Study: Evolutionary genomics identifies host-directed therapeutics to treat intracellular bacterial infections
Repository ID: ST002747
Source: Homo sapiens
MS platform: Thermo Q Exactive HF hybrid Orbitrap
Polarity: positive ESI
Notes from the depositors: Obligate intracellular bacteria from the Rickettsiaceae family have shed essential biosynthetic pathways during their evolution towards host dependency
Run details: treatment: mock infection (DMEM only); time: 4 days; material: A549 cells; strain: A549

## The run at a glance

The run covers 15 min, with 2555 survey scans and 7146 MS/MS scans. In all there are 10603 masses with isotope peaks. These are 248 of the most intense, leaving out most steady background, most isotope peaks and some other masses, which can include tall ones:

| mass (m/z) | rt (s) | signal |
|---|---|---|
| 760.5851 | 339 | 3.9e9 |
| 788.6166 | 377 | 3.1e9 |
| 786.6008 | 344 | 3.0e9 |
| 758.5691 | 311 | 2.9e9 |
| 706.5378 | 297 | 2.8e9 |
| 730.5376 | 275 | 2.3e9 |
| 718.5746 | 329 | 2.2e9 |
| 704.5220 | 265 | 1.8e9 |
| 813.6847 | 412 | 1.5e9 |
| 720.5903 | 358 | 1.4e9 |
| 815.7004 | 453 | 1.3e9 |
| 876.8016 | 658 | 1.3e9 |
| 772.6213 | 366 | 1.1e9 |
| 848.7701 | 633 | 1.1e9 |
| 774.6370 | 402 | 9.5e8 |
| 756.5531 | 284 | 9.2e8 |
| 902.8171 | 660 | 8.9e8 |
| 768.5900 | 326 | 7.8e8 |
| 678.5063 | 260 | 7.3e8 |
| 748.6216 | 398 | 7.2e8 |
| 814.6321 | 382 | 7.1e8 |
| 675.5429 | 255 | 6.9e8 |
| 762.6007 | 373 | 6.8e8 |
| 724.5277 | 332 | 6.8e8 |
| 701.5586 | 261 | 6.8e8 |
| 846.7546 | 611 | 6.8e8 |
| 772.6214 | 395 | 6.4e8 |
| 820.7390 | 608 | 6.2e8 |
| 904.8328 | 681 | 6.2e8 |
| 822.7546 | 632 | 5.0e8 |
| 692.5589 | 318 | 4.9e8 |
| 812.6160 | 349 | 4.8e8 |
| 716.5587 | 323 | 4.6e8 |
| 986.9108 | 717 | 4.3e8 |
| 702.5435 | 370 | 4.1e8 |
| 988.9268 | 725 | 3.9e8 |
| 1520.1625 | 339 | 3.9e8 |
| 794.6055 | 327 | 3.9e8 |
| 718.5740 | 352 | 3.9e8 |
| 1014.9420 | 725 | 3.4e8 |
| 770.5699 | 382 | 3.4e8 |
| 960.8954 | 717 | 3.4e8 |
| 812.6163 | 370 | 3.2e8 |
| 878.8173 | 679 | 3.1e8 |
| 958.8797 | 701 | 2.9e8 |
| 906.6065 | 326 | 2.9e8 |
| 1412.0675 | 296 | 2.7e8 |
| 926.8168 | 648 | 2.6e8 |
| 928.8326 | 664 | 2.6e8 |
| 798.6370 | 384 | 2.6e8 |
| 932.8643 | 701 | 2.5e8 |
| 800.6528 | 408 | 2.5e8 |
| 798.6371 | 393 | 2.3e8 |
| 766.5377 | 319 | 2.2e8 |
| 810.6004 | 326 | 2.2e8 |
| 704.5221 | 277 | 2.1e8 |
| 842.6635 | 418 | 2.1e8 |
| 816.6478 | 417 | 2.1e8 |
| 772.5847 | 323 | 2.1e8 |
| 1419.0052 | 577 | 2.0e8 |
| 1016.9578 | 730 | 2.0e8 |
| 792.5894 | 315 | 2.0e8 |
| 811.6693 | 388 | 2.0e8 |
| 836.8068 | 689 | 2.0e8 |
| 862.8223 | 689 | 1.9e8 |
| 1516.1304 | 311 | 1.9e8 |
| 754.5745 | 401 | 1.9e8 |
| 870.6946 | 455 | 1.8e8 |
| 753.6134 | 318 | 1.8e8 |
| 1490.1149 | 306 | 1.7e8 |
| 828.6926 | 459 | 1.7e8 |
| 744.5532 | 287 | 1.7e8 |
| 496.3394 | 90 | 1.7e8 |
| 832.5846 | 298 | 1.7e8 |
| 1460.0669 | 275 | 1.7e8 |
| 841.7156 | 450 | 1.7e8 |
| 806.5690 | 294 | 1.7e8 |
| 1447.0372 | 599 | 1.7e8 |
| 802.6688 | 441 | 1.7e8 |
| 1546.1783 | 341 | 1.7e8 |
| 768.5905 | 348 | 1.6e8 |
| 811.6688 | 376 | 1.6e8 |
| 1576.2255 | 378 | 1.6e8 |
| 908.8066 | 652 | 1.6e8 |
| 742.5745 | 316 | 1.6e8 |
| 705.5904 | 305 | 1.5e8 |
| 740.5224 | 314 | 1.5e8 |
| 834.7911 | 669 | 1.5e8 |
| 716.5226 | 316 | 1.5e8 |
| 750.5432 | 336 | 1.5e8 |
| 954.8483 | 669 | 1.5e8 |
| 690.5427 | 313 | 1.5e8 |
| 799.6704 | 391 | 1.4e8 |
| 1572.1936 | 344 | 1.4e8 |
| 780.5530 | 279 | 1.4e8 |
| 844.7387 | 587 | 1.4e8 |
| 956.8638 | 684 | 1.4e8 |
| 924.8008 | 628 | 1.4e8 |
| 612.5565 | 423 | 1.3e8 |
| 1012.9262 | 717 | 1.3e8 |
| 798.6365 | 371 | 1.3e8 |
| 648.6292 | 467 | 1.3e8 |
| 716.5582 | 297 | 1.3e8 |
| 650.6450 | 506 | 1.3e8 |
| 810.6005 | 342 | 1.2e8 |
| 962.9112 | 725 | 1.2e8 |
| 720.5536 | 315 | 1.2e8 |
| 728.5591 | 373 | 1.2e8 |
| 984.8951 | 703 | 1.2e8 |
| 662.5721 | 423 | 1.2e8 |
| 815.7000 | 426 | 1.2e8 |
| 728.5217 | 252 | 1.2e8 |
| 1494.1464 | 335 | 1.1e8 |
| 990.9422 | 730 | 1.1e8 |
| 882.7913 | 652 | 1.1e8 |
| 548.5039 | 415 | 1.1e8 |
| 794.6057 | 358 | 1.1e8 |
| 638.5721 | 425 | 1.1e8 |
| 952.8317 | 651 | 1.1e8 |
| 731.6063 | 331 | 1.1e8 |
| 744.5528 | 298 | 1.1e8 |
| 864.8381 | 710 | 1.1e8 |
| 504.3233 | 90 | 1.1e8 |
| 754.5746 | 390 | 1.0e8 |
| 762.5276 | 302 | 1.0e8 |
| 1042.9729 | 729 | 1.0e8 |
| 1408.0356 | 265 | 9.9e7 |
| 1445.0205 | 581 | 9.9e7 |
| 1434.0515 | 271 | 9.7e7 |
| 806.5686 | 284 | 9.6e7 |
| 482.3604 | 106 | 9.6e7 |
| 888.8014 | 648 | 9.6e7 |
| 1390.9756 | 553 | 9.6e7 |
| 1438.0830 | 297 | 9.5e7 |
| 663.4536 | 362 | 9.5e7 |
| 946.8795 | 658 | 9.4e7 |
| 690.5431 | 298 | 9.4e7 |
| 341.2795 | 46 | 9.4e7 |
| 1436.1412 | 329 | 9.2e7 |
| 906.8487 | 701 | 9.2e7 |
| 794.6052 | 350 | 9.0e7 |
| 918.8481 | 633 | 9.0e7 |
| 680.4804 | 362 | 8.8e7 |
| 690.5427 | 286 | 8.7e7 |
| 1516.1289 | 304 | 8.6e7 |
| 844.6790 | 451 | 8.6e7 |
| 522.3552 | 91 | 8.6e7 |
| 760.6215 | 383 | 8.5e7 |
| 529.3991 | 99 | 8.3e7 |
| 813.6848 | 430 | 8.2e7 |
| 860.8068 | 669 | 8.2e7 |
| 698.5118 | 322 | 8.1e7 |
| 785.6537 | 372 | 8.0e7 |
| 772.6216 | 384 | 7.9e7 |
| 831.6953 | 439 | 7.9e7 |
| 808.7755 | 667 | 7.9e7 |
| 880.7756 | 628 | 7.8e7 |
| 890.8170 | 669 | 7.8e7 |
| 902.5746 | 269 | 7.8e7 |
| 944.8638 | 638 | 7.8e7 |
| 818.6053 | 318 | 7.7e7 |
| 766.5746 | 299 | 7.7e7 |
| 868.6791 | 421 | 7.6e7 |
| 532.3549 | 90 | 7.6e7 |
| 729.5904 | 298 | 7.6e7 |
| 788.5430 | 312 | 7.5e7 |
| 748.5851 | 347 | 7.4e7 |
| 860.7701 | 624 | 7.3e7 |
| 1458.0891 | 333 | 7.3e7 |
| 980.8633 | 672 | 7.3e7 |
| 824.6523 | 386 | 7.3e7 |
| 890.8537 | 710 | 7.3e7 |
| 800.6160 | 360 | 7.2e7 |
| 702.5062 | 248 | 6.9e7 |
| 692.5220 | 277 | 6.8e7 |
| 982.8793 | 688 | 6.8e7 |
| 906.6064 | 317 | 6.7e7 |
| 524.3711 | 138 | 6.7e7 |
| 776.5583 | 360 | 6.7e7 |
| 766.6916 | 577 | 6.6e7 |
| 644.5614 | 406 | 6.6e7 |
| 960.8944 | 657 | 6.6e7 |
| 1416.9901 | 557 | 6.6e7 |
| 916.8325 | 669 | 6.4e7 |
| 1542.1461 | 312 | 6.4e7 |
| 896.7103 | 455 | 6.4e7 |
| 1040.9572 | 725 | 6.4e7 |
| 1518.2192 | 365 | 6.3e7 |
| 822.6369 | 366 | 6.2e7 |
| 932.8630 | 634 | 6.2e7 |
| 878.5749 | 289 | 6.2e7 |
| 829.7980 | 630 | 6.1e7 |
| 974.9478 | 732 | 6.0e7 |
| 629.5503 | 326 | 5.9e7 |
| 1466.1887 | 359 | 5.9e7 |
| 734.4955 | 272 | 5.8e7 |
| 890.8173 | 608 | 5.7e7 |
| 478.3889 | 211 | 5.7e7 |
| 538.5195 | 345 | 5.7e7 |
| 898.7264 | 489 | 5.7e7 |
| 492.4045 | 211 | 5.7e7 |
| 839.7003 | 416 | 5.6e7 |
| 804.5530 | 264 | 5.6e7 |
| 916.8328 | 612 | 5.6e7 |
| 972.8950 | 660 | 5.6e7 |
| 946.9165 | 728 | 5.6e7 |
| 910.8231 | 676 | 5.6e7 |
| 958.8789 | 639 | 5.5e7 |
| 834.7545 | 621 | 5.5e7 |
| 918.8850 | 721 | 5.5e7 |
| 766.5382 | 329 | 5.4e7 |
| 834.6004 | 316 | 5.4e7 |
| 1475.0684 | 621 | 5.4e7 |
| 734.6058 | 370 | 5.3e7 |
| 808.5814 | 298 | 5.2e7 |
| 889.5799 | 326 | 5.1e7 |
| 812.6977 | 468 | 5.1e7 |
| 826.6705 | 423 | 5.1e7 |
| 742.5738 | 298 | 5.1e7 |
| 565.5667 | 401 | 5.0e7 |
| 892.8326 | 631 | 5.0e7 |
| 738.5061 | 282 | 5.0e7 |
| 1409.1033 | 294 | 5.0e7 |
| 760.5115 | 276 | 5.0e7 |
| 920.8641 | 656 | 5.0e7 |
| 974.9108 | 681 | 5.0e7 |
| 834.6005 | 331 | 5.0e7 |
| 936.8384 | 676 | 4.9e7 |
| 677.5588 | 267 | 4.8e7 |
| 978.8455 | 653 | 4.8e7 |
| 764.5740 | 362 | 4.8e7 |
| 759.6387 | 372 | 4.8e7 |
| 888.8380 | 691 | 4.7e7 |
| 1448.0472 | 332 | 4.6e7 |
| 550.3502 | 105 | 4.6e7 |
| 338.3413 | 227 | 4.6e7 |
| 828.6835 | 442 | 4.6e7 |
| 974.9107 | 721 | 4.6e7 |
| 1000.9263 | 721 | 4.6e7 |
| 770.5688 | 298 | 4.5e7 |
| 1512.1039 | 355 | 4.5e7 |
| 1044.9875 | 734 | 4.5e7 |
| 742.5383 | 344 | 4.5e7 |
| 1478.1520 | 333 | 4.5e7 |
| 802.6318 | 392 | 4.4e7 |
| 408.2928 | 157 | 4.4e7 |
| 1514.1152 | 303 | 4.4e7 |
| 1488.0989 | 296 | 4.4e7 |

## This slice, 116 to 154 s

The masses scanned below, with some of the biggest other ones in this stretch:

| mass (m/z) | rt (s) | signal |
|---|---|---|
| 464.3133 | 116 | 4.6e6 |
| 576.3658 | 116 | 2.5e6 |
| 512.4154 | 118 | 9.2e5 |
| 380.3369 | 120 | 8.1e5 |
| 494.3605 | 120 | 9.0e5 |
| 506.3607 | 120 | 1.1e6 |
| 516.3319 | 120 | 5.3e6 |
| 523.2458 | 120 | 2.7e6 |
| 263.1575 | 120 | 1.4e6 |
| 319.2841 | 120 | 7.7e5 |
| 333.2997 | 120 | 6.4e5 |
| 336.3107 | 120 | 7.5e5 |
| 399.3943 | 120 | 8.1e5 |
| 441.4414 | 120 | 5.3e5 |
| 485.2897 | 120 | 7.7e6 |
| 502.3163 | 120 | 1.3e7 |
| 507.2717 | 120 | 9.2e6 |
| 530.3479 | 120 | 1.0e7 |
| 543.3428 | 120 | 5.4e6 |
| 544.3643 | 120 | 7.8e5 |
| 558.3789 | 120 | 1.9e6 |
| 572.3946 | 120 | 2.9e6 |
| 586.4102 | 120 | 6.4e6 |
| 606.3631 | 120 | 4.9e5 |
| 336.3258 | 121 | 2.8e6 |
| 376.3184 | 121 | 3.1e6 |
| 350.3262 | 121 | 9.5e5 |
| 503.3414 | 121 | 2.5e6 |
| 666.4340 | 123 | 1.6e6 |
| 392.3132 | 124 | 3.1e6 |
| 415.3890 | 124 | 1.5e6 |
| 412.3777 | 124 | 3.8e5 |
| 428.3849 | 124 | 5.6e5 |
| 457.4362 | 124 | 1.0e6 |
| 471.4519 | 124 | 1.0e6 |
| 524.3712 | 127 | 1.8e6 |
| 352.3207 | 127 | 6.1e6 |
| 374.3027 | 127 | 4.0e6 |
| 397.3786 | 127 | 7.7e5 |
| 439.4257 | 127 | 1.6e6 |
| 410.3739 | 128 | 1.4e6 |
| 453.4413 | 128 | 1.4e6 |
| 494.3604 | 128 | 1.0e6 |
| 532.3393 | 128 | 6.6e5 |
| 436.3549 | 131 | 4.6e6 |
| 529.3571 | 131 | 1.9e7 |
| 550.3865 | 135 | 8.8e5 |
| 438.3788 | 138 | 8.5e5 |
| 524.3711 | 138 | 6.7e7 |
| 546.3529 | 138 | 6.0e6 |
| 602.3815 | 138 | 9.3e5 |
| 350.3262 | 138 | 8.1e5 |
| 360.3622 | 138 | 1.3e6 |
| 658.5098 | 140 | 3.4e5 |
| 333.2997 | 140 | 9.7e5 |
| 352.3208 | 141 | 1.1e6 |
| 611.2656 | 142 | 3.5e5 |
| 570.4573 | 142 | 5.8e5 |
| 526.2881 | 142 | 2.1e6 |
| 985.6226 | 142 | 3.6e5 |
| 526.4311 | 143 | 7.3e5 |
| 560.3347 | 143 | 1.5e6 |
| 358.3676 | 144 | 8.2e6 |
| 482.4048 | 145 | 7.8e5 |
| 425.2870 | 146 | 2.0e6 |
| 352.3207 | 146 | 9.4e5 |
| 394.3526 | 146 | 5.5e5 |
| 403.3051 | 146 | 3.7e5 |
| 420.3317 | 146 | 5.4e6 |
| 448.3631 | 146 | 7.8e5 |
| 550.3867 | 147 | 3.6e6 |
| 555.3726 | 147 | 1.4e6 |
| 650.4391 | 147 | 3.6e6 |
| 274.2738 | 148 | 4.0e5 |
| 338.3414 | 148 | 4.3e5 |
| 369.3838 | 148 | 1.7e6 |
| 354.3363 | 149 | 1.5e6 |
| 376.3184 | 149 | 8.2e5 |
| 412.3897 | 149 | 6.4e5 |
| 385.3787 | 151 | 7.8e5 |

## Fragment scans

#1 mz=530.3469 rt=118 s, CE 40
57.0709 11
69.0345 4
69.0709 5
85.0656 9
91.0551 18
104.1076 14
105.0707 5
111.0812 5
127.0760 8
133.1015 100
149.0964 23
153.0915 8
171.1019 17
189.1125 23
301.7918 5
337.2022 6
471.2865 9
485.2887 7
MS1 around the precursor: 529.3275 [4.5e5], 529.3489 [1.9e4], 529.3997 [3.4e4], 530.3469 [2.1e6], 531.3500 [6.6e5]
Ion C31H48NO6+, likely [M+NH4]+ of C31H44O6; structure open. (p = 0.89). Class: Benzene and substituted derivatives.
Peak assignments:
m/z 57.0709 C4H9+
m/z 69.0345 C4H5O+
m/z 69.0709 C5H9+
m/z 85.0656 C5H9O+
m/z 91.0551 C7H7+
m/z 105.0707 C8H9+
m/z 111.0812 C7H11O+
m/z 127.0760 C7H11O2+
m/z 133.1015 C10H13+
m/z 149.0964 C10H13O+
m/z 153.0915 C9H13O2+
m/z 171.1019 C9H15O3+
m/z 189.1125 C9H17O4+
m/z 337.2022 C19H29O5+ loss of C12H19NO

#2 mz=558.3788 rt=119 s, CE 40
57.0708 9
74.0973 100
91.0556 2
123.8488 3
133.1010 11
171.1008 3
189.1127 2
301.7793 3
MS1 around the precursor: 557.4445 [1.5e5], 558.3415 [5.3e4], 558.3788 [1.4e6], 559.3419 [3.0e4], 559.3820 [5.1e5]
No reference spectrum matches. Ranked ion formulas (unconfirmed): C33H52NO6+ 0.77. If C33H52NO6+: assigned product ions: 133.1010 C10H13+, 57.0708 C4H9+.

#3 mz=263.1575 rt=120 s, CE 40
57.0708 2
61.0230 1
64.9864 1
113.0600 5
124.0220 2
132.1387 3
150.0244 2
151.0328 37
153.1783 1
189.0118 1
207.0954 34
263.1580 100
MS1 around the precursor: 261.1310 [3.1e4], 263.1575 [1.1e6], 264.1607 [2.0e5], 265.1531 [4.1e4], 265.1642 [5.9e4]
Ion C15H23N2S+, likely [M+H]+ of C15H22N2S; structure open. (p = 0.84). Class: Benzothiazoles.
Chance of each structure for C15H22N2S [M+H]+:
0.51 N,N-dibutyl-1,3-benzothiazol-2-amine, CCCCN(CCCC)c1nc2ccccc2s1
0.04 N,N-bis(2-methylpropyl)-1,3-benzothiazol-2-amine, CC(C)CN(CC(C)C)c1nc2ccccc2s1
0.45 something else
Peak assignments:
m/z 57.0708 C4H9+
m/z 124.0220 C6H6NS+ loss of C9H17N
m/z 151.0328 C7H7N2S+ loss of C8H16
m/z 207.0954 C11H15N2S+ loss of C4H8
m/z 263.1580 precursor

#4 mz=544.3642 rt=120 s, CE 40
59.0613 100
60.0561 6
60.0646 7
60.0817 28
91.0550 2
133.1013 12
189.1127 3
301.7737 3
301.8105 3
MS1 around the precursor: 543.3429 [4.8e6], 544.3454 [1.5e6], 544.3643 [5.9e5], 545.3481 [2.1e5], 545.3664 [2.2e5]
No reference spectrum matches. No formula scored well. Low-mass fragments fit 60.0817 C3H10N+, 59.0613 C2H7N2+. The spectrum may be mixed.

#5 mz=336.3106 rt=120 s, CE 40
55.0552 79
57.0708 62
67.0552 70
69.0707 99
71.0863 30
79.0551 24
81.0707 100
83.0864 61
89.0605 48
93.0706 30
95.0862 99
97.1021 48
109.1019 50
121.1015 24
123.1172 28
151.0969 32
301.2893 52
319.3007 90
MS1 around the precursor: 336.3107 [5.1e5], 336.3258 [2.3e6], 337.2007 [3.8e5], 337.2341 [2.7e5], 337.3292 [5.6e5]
Ion C18H42NO4+, likely [M+NH4]+ of C18H38O4; structure open. (p = 0.77) The spectrum may be mixed.
Peak assignments:
m/z 55.0552 C4H7+
m/z 57.0708 C4H9+
m/z 67.0552 C5H7+
m/z 69.0707 C5H9+
m/z 71.0863 C5H11+
m/z 79.0551 C6H7+
m/z 81.0707 C6H9+
m/z 83.0864 C6H11+
m/z 93.0706 C7H9+
m/z 95.0862 C7H11+
m/z 97.1021 C7H13+
m/z 109.1019 C8H13+
m/z 121.1015 C9H13+
m/z 123.1172 C9H15+
m/z 151.0969 C6H15O4+ loss of C12H27N

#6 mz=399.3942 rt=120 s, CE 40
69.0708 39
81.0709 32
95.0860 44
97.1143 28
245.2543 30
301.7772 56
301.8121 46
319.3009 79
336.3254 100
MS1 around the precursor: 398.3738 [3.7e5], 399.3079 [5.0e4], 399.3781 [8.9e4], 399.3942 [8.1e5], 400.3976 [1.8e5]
Ion formula probably C24H51N2O2+. A better scan would help confirm this.

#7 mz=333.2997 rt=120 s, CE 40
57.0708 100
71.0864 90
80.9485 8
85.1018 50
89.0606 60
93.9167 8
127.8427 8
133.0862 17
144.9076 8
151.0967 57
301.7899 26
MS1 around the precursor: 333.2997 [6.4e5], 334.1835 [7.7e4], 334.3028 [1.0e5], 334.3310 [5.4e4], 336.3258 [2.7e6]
Tentatively 2-[2-(2-tridecoxyethoxy)ethoxy]ethanol, CCCCCCCCCCCCCOCCOCCOCCO or a related isomer (C19H40O4, [M+H]+). (p = 0.63). Class: Organooxygen compounds.
Peak assignments:
m/z 57.0708 C4H9+
m/z 71.0864 C5H11+
m/z 85.1018 C6H13+
m/z 151.0967 C6H15O4+ loss of C13H26

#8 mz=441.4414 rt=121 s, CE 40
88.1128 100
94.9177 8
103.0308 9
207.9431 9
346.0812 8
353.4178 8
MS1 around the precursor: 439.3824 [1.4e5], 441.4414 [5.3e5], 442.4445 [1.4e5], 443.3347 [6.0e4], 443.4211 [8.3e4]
Ion formula probably C27H57N2O2+. (p = 0.82).
Peak assignments:
m/z 88.1128 C5H14N+

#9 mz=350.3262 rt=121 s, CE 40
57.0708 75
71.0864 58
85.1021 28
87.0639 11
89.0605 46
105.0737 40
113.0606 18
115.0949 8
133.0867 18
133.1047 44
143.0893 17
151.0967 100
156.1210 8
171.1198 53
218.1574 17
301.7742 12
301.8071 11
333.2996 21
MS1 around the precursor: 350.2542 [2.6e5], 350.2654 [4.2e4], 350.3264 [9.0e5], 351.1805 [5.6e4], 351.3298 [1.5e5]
Appears at about the same time as scan 7, and together they fit one molecule, C19H40O4, as [M+H]+ there and [M+NH4]+ here. Tentatively 2-[2-(2-tridecoxyethoxy)ethoxy]ethanol, CCCCCCCCCCCCCOCCOCCOCCO or a related isomer (C19H40O4, [M+NH4]+). (p = 0.53). Class: Organooxygen compounds.
Peak assignments:
m/z 57.0708 C4H9+
m/z 71.0864 C5H11+
m/z 85.1021 C6H13+
m/z 113.0606 C6H9O2+
m/z 151.0967 C6H15O4+ loss of C13H29N

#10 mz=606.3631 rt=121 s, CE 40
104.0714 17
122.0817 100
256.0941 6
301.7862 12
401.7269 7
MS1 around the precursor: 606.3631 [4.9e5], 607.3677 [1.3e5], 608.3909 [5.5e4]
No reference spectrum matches. No formula scored well. Low-mass fragments fit 122.0817 C4H12NO3+, 104.0714 C4H10NO2+.

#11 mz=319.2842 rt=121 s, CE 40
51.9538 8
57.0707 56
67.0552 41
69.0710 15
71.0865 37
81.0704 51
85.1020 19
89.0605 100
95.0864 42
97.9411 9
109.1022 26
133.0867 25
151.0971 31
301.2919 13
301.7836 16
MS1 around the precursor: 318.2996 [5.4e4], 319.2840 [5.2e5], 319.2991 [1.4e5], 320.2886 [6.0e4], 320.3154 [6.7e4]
Appears at about the same time as scan 5, and together they fit one molecule, C18H38O4, as [M+NH4]+ there and [M+H]+ here. Tentative: Triethylene Glycol Monododecyl Ether (C18H38O4, [M+H]+), CCCCCCCCCCCCOCCOCCOCCO, or a close isomer. Chain isomers are possible.
Peak assignments:
m/z 57.0707 C4H9+
m/z 71.0865 C5H11+
m/z 85.1020 C6H13+
m/z 151.0971 C6H15O4+ loss of C12H24

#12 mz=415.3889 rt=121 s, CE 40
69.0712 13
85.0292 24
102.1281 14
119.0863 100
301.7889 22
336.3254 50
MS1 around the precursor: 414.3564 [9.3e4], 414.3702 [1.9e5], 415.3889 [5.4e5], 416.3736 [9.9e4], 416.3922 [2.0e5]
Ion formula probably C24H51N2O3+. This ion alone may not settle the call. (p = 0.54).
Peak assignments:
m/z 69.0712 C5H9+
m/z 85.0292 C4H5O2+
m/z 102.1281 C6H16N+
m/z 119.0863 C9H11+

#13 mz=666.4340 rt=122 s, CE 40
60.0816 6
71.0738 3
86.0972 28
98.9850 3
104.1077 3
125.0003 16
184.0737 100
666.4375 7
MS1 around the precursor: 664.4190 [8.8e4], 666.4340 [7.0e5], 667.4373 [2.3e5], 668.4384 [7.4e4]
Tentatively the lipid PC 25:1;O2 (C33H64NO10P, [M+H]+). (p = 0.70).
Peak assignments:
m/z 60.0816 C3H10N+
m/z 86.0972 C5H12N+
m/z 125.0003 C2H6O4P+
m/z 184.0737 C5H15NO4P+
m/z 666.4375 precursor

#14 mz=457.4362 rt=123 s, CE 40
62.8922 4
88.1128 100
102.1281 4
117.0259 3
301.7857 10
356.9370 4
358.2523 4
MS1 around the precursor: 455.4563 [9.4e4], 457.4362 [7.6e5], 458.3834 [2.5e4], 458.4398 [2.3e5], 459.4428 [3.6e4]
Ion formula probably C27H57N2O3+. (p = 0.65).
Peak assignments:
m/z 88.1128 C5H14N+
m/z 102.1281 C6H16N+

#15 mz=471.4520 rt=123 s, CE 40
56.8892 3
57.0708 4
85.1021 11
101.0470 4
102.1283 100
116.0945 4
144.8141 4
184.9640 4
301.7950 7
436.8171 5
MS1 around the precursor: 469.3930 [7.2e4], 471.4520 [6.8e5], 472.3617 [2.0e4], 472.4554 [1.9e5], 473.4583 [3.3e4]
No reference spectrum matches. Ranked ion formulas (unconfirmed): C28H59N2O3+ 0.54. The first would be C28H58N2O3 as [M+H]+. If C28H59N2O3+: peaks explained: 102.1283 C6H16N+, 85.1021 C6H13+.

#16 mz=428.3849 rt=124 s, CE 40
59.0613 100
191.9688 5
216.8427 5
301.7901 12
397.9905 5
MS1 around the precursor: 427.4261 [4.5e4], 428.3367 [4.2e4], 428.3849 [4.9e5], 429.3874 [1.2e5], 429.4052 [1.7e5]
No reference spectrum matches. Ranked ion formulas (unconfirmed): C24H50N3O3+ 0.38. Low-mass fragments fit 59.0613 C2H7N2+.

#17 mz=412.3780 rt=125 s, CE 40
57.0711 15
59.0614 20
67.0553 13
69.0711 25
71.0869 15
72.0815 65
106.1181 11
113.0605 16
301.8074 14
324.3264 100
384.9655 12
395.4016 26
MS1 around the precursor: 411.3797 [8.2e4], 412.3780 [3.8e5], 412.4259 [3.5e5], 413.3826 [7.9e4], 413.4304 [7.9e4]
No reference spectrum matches. No formula scored well. Low-mass fragments fit 113.0605 C6H9O2+, 72.0815 C4H10N+.

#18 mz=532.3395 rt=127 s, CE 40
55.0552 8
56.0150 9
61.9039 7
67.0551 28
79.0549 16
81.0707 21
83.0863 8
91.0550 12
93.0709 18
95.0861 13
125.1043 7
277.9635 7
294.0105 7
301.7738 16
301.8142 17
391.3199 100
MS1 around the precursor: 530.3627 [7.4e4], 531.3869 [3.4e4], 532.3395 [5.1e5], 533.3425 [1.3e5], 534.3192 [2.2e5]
The ion is C27H51NO7P+.

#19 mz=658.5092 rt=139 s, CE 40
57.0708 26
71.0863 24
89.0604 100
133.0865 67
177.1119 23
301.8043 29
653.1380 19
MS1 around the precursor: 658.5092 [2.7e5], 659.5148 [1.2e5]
Tentatively C13-Alcohol-10-ethoxylate, CCCCCCCCCCCCCOCCOCCOCCOCCOCCOCCOCCOCCOCCOCCO or a related isomer (C33H68O11, [M+NH4]+). (p = 0.52). Class: Organooxygen compounds.
Chance of each structure for C33H68O11 [M+NH4]+:
0.20 C13-Alcohol-10-ethoxylate, CCCCCCCCCCCCCOCCOCCOCCOCCOCCOCCOCCOCCOCCOCCO
0.04 CC(C)CCCCCCCCCCOCCOCCOCCOCCOCCOCCOCCOCCOCCOCCO
0.76 something else
Peak assignments:
m/z 57.0708 C4H9+
m/z 71.0863 C5H11+
m/z 89.0604 C4H9O2+
m/z 133.0865 C6H13O3+

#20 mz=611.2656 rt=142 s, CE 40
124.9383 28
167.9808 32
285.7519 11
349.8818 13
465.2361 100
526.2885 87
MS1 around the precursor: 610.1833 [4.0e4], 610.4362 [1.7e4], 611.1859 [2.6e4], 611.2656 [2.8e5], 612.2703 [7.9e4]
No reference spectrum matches. Ranked ion formulas (unconfirmed): C33H38F3N4O2S+ 0.14.

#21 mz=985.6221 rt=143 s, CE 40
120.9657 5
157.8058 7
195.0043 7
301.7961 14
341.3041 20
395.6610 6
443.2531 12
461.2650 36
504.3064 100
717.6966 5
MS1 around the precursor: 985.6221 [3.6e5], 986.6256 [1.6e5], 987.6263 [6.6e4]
The ion is C46H96N2NaO14P2+. (p = 0.97) Class: Glycerophospholipids.

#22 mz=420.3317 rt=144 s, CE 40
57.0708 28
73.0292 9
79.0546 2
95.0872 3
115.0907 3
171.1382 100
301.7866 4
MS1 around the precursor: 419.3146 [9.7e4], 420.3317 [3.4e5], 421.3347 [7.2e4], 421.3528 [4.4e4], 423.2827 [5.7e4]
Likely Triethylene glycol bis(2-ethylhexanoate), CCCCC(CC)C(=O)OCCOCCOCCOC(=O)C(CC)CCCC (C22H42O6, [M+NH4]+). (p = 0.86).
Chance of each structure for C22H42O6 [M+NH4]+:
0.86 Triethylene glycol bis(2-ethylhexanoate), CCCCC(CC)C(=O)OCCOCCOCCOC(=O)C(CC)CCCC
0.14 something else
Peak assignments:
m/z 57.0708 C4H9+ from *CCCC
m/z 73.0292 C3H5O2+
m/z 171.1382 C10H19O2+ from *CCOC(=O)C(CC)CCCC

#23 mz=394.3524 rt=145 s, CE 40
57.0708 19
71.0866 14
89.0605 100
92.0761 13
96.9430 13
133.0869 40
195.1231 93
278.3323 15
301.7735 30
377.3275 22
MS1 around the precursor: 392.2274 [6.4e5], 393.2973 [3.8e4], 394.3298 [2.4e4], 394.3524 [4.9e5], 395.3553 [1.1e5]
Ion C21H48NO5+, likely [M+NH4]+ of C21H44O5; structure open. (p = 0.91). Class: Organooxygen compounds.
Chance of each structure for C21H44O5 [M+NH4]+:
0.16 2-[2-[2-(2-tridecoxyethoxy)ethoxy]ethoxy]ethanol, CCCCCCCCCCCCCOCCOCCOCCOCCO
0.03 CCCCCCCCCCCC(C)OCCOCCOCCOCCO (in silico)
0.81 something else
Peak assignments:
m/z 57.0708 C4H9+
m/z 71.0866 C5H11+
m/z 195.1231 C8H19O5+ loss of C13H29N
m/z 377.3275 C21H45O5+ loss of NH3

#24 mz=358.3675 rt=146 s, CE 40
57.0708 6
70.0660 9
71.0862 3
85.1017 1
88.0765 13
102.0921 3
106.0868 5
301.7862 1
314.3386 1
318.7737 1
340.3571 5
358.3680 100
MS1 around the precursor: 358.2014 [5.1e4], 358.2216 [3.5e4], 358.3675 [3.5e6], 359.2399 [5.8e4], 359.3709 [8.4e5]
The ion is C22H48NO2+. (p = 1.00).
Peak assignments:
m/z 57.0708 C4H9+
m/z 71.0862 C5H11+
m/z 85.1017 C6H13+
m/z 358.3680 precursor

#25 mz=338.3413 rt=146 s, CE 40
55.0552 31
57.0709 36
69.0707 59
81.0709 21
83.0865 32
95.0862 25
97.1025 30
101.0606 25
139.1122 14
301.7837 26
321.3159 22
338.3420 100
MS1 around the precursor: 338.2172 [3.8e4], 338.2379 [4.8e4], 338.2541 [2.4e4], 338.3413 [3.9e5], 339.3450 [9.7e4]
The ion is C22H44NO+. (p = 1.00).
Peak assignments:
m/z 55.0552 C4H7+
m/z 57.0709 C4H9+
m/z 69.0707 C5H9+
m/z 81.0709 C6H9+
m/z 83.0865 C6H11+
m/z 95.0862 C7H11+
m/z 97.1025 C7H13+
m/z 139.1122 C9H15O+ loss of C13H29N
m/z 338.3420 precursor

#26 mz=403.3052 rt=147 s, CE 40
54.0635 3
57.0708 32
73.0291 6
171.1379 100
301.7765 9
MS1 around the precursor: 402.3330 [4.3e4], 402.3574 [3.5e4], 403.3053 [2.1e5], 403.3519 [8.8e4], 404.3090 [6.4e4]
Elutes with scan 22, and the two masses fit one molecule, C22H42O6, as [M+NH4]+ there and [M+H]+ here. That would make the ion C22H43O6+.

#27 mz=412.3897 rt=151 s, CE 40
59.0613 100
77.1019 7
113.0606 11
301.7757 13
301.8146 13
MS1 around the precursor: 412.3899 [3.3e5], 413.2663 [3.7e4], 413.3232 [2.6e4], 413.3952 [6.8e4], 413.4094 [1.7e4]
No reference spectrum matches. Ranked ion formulas (unconfirmed): C24H50N3O2+ 0.61. The first would be C24H49N3O2 as [M+H]+. If C24H50N3O2+: assigned ions: 113.0606 C6H9O2+, 59.0613 C2H7N2+.

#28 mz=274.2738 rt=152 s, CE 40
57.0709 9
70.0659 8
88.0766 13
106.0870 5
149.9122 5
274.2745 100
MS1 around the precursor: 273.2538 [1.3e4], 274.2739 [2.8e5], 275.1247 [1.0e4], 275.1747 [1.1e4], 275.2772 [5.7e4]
Tentatively Lauryldiethanolamine, CCCCCCCCCCCCN(CCO)CCO or a related isomer (C16H35NO2, [M+H]+). (p = 0.52).
Peak assignments:
m/z 57.0709 C4H9+
m/z 70.0659 C4H8N+
m/z 88.0766 C4H10NO+ loss of C12H26O
m/z 106.0870 C4H12NO2+ loss of C12H24
m/z 274.2745 precursor

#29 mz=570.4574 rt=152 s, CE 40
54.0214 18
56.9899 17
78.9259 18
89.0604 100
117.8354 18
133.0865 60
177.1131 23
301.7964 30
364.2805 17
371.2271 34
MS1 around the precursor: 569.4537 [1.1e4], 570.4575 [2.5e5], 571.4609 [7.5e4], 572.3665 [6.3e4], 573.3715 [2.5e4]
Ion C29H64NO9+, likely [M+NH4]+ of C29H60O9; structure open. (p = 0.92). Class: Organooxygen compounds. A better scan would help confirm this.
Chance of each structure for C29H60O9 [M+NH4]+:
0.48 CCCCCCCCCCCCCOCCOCCOCCOCCOCCOCCOCCOCCO
0.04 CC(C)CCCCCCCCCCOCCOCCOCCOCCOCCOCCOCCOCCO
0.04 CCCCCCCCCCCC(C)OCCOCCOCCOCCOCCOCCOCCOCCO
0.44 something else
Peak assignments:
m/z 89.0604 C4H9O2+
m/z 133.0865 C6H13O3+
m/z 177.1131 C8H17O4+

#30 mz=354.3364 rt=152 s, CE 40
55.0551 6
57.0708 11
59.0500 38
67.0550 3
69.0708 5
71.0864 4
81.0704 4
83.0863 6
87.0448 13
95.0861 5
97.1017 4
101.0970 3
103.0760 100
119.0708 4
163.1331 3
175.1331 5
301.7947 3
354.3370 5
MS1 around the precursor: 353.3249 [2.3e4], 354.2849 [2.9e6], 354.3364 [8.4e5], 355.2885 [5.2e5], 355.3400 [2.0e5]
Ion formula probably C22H44NO2+. (p = 0.50) The spectrum may be mixed.
Peak assignments:
m/z 55.0551 C4H7+
m/z 57.0708 C4H9+
m/z 59.0500 C3H7O+
m/z 69.0708 C5H9+
m/z 71.0864 C5H11+
m/z 83.0863 C6H11+
m/z 87.0448 C4H7O2+
m/z 95.0861 C7H11+
m/z 97.1017 C7H13+
m/z 103.0760 C5H11O2+
m/z 354.3370 precursor

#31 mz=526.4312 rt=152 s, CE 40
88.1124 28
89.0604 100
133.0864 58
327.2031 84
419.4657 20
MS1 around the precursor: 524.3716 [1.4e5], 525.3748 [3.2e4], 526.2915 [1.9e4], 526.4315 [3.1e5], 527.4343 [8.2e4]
Ion formula probably C27H60NO8+. (p = 0.75). Class: Organooxygen compounds.
Peak assignments:
m/z 327.2031 C14H31O8+ loss of C13H29N

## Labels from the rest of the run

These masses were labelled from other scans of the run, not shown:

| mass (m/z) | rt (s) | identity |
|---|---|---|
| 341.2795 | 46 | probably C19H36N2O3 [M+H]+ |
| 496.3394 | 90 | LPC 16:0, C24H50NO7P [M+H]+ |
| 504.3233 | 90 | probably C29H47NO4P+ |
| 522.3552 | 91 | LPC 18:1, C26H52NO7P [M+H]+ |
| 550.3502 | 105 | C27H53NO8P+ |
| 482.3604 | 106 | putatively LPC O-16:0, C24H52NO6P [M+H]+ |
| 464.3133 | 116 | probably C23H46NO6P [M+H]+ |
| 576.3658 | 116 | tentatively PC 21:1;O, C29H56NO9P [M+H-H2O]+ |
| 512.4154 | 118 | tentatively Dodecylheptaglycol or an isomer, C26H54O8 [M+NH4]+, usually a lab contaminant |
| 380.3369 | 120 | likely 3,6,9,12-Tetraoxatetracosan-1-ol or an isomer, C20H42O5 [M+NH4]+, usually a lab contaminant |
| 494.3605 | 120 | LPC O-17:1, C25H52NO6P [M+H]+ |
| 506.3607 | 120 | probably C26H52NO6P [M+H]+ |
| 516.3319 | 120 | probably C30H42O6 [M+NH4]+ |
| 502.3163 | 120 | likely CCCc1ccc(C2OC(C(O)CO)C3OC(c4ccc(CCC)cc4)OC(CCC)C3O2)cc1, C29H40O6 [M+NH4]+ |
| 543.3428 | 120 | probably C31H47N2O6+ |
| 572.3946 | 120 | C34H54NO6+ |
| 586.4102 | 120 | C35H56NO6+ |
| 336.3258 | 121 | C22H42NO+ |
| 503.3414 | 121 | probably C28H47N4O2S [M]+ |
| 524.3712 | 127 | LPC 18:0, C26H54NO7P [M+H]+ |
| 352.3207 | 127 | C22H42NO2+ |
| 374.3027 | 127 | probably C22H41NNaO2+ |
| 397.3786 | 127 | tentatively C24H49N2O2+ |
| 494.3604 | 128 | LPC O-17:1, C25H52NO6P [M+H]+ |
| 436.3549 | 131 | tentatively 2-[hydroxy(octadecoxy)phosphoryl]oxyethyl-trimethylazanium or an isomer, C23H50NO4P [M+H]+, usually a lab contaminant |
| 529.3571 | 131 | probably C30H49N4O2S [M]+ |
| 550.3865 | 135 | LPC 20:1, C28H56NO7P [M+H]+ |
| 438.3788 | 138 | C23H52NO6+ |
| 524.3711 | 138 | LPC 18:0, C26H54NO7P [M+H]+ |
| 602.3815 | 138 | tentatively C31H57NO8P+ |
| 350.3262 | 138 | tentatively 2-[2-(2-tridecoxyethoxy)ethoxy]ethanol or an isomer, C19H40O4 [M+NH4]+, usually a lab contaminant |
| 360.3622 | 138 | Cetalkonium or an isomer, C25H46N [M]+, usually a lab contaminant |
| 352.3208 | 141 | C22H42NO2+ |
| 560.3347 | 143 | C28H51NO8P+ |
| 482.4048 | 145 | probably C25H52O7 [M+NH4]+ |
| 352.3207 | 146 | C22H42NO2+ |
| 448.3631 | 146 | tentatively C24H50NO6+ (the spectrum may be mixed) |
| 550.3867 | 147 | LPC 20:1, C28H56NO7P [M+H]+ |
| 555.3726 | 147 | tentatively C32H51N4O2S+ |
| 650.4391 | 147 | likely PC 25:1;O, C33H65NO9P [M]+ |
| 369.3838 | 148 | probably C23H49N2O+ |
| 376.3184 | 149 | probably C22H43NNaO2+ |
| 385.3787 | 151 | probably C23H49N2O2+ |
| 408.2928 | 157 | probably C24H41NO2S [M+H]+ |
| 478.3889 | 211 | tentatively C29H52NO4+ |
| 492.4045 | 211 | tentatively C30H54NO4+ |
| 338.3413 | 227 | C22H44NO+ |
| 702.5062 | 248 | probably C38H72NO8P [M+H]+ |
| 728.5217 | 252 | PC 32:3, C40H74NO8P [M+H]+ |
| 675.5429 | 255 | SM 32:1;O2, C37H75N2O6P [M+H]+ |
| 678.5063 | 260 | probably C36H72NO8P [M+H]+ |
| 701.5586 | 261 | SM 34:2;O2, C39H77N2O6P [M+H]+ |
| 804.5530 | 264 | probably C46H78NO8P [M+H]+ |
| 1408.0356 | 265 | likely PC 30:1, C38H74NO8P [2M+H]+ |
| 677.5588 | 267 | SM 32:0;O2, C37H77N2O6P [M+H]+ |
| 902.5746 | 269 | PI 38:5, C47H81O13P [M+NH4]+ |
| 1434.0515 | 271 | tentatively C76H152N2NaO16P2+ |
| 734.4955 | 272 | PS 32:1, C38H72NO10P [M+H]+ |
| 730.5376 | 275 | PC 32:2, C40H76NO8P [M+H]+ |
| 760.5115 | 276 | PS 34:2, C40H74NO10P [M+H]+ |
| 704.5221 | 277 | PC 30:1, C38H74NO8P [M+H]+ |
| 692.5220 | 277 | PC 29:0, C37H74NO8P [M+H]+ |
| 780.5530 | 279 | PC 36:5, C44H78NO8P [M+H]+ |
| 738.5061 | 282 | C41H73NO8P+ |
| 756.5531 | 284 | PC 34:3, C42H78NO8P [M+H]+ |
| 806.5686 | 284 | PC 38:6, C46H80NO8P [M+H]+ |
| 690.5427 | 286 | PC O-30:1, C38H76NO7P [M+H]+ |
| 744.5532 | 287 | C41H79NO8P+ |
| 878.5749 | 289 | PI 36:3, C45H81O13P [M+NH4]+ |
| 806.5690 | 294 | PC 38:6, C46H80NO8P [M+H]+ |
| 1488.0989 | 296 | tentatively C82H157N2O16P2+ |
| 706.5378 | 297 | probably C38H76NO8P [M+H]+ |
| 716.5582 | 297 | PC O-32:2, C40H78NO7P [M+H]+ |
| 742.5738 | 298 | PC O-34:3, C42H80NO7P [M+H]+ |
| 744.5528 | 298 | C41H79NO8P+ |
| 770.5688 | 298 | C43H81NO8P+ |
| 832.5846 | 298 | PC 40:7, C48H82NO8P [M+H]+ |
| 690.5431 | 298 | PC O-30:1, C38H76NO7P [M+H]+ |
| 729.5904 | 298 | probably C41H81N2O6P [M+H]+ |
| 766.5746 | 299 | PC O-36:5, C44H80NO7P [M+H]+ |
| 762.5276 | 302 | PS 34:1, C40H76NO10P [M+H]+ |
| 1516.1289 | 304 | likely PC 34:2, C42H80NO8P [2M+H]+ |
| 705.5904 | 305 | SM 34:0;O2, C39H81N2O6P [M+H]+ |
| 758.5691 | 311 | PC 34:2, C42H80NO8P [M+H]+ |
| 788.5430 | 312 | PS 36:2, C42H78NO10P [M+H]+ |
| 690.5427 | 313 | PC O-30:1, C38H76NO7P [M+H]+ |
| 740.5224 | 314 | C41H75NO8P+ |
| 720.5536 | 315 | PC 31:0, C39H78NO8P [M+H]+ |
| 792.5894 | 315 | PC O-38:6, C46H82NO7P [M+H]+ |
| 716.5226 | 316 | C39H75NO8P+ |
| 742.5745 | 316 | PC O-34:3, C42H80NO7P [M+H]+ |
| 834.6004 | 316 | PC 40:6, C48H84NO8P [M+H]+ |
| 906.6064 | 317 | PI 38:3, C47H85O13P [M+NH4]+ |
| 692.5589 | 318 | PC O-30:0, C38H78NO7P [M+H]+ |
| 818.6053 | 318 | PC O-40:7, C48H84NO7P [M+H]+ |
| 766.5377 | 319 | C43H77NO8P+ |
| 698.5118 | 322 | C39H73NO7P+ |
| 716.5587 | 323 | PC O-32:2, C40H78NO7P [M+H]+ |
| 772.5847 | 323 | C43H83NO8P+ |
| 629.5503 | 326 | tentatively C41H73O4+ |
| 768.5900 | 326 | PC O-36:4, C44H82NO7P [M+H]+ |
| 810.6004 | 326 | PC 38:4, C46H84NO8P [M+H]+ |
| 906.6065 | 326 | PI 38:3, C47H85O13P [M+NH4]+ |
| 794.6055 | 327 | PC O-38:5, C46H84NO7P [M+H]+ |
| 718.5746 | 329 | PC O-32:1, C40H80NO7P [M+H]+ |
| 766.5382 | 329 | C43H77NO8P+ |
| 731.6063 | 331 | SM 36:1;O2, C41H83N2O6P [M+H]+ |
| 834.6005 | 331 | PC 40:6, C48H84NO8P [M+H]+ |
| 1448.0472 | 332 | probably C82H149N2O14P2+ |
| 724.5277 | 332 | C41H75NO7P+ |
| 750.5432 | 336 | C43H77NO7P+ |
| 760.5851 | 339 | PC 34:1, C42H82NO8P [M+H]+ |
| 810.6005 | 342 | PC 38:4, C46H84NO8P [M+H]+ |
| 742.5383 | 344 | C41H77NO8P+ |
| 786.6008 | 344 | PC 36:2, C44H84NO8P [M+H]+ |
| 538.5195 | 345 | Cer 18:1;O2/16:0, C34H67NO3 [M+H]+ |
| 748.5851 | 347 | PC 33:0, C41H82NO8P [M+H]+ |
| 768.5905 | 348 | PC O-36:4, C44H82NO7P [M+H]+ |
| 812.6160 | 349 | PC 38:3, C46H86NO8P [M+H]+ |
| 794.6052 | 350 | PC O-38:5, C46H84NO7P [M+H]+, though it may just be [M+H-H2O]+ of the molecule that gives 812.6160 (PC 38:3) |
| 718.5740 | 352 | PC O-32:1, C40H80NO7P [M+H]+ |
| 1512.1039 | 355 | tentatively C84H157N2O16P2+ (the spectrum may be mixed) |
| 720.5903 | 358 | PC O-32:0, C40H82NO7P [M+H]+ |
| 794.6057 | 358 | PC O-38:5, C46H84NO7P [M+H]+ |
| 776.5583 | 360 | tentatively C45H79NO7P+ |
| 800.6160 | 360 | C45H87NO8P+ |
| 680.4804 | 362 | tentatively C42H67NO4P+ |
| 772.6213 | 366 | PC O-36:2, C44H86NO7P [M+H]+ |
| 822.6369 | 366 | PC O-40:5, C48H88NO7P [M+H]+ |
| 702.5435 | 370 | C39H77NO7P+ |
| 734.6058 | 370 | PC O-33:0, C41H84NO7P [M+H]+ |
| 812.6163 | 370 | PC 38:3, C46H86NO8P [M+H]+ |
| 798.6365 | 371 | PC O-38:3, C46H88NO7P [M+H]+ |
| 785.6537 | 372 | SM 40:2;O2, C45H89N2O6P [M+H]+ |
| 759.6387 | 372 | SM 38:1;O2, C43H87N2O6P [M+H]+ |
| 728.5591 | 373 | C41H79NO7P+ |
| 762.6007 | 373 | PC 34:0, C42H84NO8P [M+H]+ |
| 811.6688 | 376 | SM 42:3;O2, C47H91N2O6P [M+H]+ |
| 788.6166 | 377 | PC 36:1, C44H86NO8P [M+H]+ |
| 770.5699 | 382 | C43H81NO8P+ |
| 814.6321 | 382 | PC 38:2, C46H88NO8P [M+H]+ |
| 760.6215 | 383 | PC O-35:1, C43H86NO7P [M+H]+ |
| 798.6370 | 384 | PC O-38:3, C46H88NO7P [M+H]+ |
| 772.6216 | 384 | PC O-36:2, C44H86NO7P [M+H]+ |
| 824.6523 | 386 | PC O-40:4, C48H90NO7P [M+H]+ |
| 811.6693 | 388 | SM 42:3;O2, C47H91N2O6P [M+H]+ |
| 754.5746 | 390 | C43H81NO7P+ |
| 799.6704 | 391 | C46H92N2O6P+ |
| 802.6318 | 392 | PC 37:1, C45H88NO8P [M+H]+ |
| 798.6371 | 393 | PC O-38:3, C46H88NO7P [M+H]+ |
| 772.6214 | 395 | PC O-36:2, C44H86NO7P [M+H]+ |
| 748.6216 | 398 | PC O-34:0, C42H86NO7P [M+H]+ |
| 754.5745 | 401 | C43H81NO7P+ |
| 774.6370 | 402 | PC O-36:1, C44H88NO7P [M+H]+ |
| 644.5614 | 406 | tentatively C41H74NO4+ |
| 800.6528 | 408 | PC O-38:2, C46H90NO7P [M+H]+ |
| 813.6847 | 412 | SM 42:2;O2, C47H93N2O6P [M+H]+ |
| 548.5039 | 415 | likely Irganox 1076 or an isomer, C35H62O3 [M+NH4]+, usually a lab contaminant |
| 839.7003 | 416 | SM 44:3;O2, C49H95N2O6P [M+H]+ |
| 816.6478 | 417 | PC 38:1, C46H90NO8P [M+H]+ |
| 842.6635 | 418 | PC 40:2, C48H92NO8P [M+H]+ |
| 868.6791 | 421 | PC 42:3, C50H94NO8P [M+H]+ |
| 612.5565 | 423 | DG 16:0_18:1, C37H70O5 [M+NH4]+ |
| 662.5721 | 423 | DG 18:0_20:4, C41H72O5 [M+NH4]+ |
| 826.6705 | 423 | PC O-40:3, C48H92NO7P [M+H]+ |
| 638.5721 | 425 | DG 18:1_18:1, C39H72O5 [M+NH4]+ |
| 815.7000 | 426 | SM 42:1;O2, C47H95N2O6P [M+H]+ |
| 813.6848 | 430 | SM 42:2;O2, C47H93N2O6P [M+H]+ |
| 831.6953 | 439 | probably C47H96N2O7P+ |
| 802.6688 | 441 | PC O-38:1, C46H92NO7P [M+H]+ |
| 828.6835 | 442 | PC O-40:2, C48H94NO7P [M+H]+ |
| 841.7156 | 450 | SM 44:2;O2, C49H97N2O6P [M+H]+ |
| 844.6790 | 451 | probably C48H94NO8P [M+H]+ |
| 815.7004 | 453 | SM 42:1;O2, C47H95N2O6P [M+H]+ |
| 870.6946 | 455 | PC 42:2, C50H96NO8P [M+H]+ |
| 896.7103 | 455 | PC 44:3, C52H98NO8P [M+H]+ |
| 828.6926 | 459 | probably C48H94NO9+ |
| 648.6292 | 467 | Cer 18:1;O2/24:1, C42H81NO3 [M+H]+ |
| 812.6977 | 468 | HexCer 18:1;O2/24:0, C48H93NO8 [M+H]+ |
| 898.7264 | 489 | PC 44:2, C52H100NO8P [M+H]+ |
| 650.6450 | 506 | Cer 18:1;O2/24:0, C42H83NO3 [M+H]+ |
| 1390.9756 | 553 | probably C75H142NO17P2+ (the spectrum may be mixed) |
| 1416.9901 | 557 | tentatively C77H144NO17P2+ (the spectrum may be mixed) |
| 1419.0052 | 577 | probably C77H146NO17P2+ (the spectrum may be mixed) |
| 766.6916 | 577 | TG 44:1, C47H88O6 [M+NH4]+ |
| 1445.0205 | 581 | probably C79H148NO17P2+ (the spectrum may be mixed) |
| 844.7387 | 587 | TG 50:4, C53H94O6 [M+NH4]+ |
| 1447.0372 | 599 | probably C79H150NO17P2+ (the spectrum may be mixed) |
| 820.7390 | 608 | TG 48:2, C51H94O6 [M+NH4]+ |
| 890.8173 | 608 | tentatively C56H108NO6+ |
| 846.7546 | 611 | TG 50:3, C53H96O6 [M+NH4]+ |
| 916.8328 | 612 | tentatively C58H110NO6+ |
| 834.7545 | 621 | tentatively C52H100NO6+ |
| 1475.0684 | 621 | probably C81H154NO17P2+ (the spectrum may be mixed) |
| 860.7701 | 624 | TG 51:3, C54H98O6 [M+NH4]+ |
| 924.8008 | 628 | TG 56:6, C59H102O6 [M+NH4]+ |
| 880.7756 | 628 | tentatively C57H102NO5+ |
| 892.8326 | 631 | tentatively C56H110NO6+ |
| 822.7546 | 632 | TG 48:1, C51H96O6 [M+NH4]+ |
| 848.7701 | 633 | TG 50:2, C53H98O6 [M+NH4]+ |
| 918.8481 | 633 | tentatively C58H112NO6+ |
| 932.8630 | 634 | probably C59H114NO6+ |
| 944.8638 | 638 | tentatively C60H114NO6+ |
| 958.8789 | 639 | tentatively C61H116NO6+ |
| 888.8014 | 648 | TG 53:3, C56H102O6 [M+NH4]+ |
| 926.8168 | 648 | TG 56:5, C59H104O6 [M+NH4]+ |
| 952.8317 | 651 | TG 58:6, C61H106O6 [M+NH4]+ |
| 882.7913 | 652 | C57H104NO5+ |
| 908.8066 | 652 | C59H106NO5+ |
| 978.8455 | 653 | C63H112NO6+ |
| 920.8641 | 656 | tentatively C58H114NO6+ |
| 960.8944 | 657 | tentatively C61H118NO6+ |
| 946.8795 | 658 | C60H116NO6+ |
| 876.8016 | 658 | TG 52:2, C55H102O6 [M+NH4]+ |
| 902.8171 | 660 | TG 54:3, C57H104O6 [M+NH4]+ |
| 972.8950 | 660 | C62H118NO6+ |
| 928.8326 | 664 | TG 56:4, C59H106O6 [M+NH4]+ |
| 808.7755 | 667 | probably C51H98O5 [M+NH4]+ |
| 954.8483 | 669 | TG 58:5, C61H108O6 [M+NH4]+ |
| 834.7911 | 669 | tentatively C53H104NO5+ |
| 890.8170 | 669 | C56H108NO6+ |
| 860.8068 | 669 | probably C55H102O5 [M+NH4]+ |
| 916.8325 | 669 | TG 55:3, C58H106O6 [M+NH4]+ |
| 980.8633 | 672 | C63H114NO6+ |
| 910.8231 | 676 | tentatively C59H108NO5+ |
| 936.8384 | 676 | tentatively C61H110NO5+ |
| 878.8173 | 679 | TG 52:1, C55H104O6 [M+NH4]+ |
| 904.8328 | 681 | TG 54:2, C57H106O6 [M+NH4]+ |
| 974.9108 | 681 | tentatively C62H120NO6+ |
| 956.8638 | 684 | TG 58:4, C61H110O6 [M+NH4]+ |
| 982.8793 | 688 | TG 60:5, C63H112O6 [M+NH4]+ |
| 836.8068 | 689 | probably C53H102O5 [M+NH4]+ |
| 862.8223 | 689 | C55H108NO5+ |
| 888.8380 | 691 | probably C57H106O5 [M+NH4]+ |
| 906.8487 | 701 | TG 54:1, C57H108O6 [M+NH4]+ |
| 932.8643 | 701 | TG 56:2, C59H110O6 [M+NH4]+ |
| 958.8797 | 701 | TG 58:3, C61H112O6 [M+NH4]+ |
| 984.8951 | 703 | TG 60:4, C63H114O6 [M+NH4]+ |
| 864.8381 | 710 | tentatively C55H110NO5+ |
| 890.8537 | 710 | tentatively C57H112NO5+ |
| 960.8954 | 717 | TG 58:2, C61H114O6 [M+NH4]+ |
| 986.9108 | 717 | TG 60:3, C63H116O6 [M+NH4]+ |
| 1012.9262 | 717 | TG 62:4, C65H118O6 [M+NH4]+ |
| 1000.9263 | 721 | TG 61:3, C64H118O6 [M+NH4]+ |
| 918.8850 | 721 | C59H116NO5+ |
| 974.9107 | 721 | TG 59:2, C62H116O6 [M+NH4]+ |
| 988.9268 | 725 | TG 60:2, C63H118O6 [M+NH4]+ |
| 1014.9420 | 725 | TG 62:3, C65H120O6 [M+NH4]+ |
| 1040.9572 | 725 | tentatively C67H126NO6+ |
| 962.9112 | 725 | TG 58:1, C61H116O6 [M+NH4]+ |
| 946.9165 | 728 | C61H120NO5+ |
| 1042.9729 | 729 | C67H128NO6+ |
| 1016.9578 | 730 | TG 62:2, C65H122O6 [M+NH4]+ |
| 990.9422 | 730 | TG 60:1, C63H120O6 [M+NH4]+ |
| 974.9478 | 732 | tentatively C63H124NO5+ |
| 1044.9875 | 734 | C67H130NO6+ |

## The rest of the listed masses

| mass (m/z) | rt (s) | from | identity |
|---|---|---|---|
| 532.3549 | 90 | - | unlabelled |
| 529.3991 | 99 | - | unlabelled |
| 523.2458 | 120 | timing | probably [M+K]+ of the molecule that gives 502.3163 (C29H40O6) |
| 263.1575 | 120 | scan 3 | probably C15H22N2S [M+H]+ |
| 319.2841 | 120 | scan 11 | tentatively Triethylene Glycol Monododecyl Ether or an isomer, C18H38O4 [M+H]+, usually a lab contaminant |
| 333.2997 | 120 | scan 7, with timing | probably [M+H]+ of the molecule that gives 350.3262 (tentatively 2-[2-(2-tridecoxyethoxy)ethoxy]ethanol or an isomer), usually a lab contaminant |
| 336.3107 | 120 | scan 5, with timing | probably [M+NH4]+ of the molecule that gives 319.2841 (tentatively Triethylene Glycol Monododecyl Ether or an isomer), usually a lab contaminant |
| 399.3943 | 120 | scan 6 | tentatively C24H51N2O2+ |
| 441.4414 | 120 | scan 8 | tentatively C27H57N2O2+ |
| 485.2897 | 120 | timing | probably [M+H]+ of the molecule that gives 502.3163 (C29H40O6) |
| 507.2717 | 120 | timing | probably [M+Na]+ of the molecule that gives 502.3163 (C29H40O6) |
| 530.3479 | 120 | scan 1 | probably C31H44O6 [M+NH4]+ |
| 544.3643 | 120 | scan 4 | unlabelled |
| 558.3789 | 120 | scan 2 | unlabelled |
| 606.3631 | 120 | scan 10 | unlabelled |
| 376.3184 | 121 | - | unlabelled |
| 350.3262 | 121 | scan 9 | tentatively 2-[2-(2-tridecoxyethoxy)ethoxy]ethanol or an isomer, C19H40O4 [M+NH4]+, usually a lab contaminant |
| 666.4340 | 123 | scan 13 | tentatively PC 25:1;O2, C33H64NO10P [M+H]+ |
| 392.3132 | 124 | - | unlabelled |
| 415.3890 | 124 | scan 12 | tentatively C24H51N2O3+ |
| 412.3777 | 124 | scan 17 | unlabelled |
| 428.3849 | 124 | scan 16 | unlabelled |
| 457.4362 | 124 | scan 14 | tentatively C27H57N2O3+ |
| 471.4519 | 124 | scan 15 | unlabelled |
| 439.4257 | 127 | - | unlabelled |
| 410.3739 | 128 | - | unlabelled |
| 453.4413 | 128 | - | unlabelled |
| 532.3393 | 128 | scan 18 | probably C27H51NO7P+ |
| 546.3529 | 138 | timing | probably [M+Na]+ of the molecule that gives 524.3711 (LPC 18:0) |
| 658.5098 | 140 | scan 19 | tentatively C13-Alcohol-10-ethoxylate or an isomer, C33H68O11 [M+NH4]+, usually a lab contaminant |
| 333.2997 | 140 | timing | probably [M+H]+ of the molecule that gives 350.3262 (tentatively 2-[2-(2-tridecoxyethoxy)ethoxy]ethanol or an isomer), usually a lab contaminant |
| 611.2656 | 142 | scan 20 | unlabelled |
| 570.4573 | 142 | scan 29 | probably C29H60O9 [M+NH4]+ |
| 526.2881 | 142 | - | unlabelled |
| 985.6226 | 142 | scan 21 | C46H96N2NaO14P2+ |
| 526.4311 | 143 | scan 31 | tentatively C27H60NO8+ |
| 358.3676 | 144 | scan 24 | C22H48NO2+ |
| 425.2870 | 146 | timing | probably [M+Na]+ of the molecule that gives 420.3317 (likely Triethylene glycol bis(2-ethylhexanoate)), usually a lab contaminant |
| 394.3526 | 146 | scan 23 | probably C21H44O5 [M+NH4]+ |
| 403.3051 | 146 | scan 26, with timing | probably [M+H]+ of the molecule that gives 420.3317 (likely Triethylene glycol bis(2-ethylhexanoate)), usually a lab contaminant |
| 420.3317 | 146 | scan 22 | likely Triethylene glycol bis(2-ethylhexanoate), C22H42O6 [M+NH4]+, usually a lab contaminant |
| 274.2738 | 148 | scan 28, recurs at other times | tentatively Lauryldiethanolamine or an isomer, C16H35NO2 [M+H]+, usually a lab contaminant (perhaps background, or a peak's tail) |
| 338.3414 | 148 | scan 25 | C22H44NO+ |
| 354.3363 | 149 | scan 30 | tentatively C22H44NO2+ (the spectrum may be mixed) |
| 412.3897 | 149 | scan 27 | unlabelled |
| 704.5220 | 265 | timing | probably [M+H]+ of the molecule that gives 1408.0356 (likely PC 30:1) |
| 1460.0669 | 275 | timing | probably [2M+H]+ of the molecule that gives 730.5376 (PC 32:2) |
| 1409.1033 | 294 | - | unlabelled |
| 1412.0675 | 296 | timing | probably [2M+H]+ of the molecule that gives 706.5378 (C38H76NO8P) |
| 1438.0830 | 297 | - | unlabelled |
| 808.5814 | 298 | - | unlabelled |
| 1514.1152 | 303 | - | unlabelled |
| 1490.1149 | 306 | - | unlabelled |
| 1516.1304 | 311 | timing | probably [2M+H]+ of the molecule that gives 758.5691 (PC 34:2) |
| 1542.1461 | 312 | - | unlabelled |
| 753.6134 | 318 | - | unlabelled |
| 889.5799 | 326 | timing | probably [M+H]+ of the molecule that gives 906.6065 (PI 38:3) |
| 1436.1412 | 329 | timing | probably [2M+H]+ of the molecule that gives 718.5746 (PC O-32:1) |
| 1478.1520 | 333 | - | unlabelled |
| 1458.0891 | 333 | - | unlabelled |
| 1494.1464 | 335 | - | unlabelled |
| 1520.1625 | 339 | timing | probably [2M+H]+ of the molecule that gives 760.5851 (PC 34:1) |
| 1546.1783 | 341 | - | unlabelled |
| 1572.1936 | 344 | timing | probably [2M+H]+ of the molecule that gives 786.6008 (PC 36:2) |
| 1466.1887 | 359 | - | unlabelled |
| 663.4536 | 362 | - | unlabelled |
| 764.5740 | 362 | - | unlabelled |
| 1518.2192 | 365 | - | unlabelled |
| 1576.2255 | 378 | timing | probably [2M+H]+ of the molecule that gives 788.6166 (PC 36:1) |
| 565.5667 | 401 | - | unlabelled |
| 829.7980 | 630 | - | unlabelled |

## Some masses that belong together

- At 120 s, 4 masses probably come from one molecule, likely CCCc1ccc(C2OC(C(O)CO)C3OC(c4ccc(CCC)cc4)OC(CCC)C3O2)cc1 (C29H40O6): 502.3163 [M+NH4]+, 485.2897 [M+H]+, 507.2717 [M+Na]+ and 523.2458 [M+K]+.
- At 120 s, 2 masses probably come from one molecule, tentatively Triethylene Glycol Monododecyl Ether or an isomer (C18H38O4), usually a lab contaminant: 319.2841 [M+H]+ and 336.3107 [M+NH4]+.
- At 121 s, 2 masses probably come from one molecule, tentatively 2-[2-(2-tridecoxyethoxy)ethoxy]ethanol or an isomer (C19H40O4), usually a lab contaminant: 350.3262 [M+NH4]+ and 333.2997 [M+H]+.
- At 138 s, 2 masses probably come from one molecule, LPC 18:0 (C26H54NO7P): 524.3711 [M+H]+ and 546.3529 [M+Na]+.
- At 138 s, 2 masses probably come from one molecule, tentatively 2-[2-(2-tridecoxyethoxy)ethoxy]ethanol or an isomer (C19H40O4), usually a lab contaminant: 350.3262 [M+NH4]+ and 333.2997 [M+H]+.
- At 146 s, 3 masses probably come from one molecule, likely Triethylene glycol bis(2-ethylhexanoate) (C22H42O6), usually a lab contaminant: 420.3317 [M+NH4]+, 403.3051 [M+H]+ and 425.2870 [M+Na]+.
- At 265 s, 2 masses probably come from one molecule, likely PC 30:1 (C38H74NO8P): 1408.0356 [2M+H]+ and 704.5220 [M+H]+.
- At 275 s, 2 masses probably come from one molecule, PC 32:2 (C40H76NO8P): 730.5376 [M+H]+ and 1460.0669 [2M+H]+.
- At 297 s, 2 masses probably come from one molecule, C38H76NO8P: 706.5378 [M+H]+ and 1412.0675 [2M+H]+.
- At 311 s, 2 masses probably come from one molecule, PC 34:2 (C42H80NO8P): 758.5691 [M+H]+ and 1516.1304 [2M+H]+.
- At 326 s, 2 masses probably come from one molecule, PI 38:3 (C47H85O13P): 906.6065 [M+NH4]+ and 889.5799 [M+H]+.
- At 329 s, 2 masses probably come from one molecule, PC O-32:1 (C40H80NO7P): 718.5746 [M+H]+ and 1436.1412 [2M+H]+.
- At 339 s, 2 masses probably come from one molecule, PC 34:1 (C42H82NO8P): 760.5851 [M+H]+ and 1520.1625 [2M+H]+.
- At 344 s, 2 masses probably come from one molecule, PC 36:2 (C44H84NO8P): 786.6008 [M+H]+ and 1572.1936 [2M+H]+.
- At 377 s, 2 masses probably come from one molecule, PC 36:1 (C44H86NO8P): 788.6166 [M+H]+ and 1576.2255 [2M+H]+.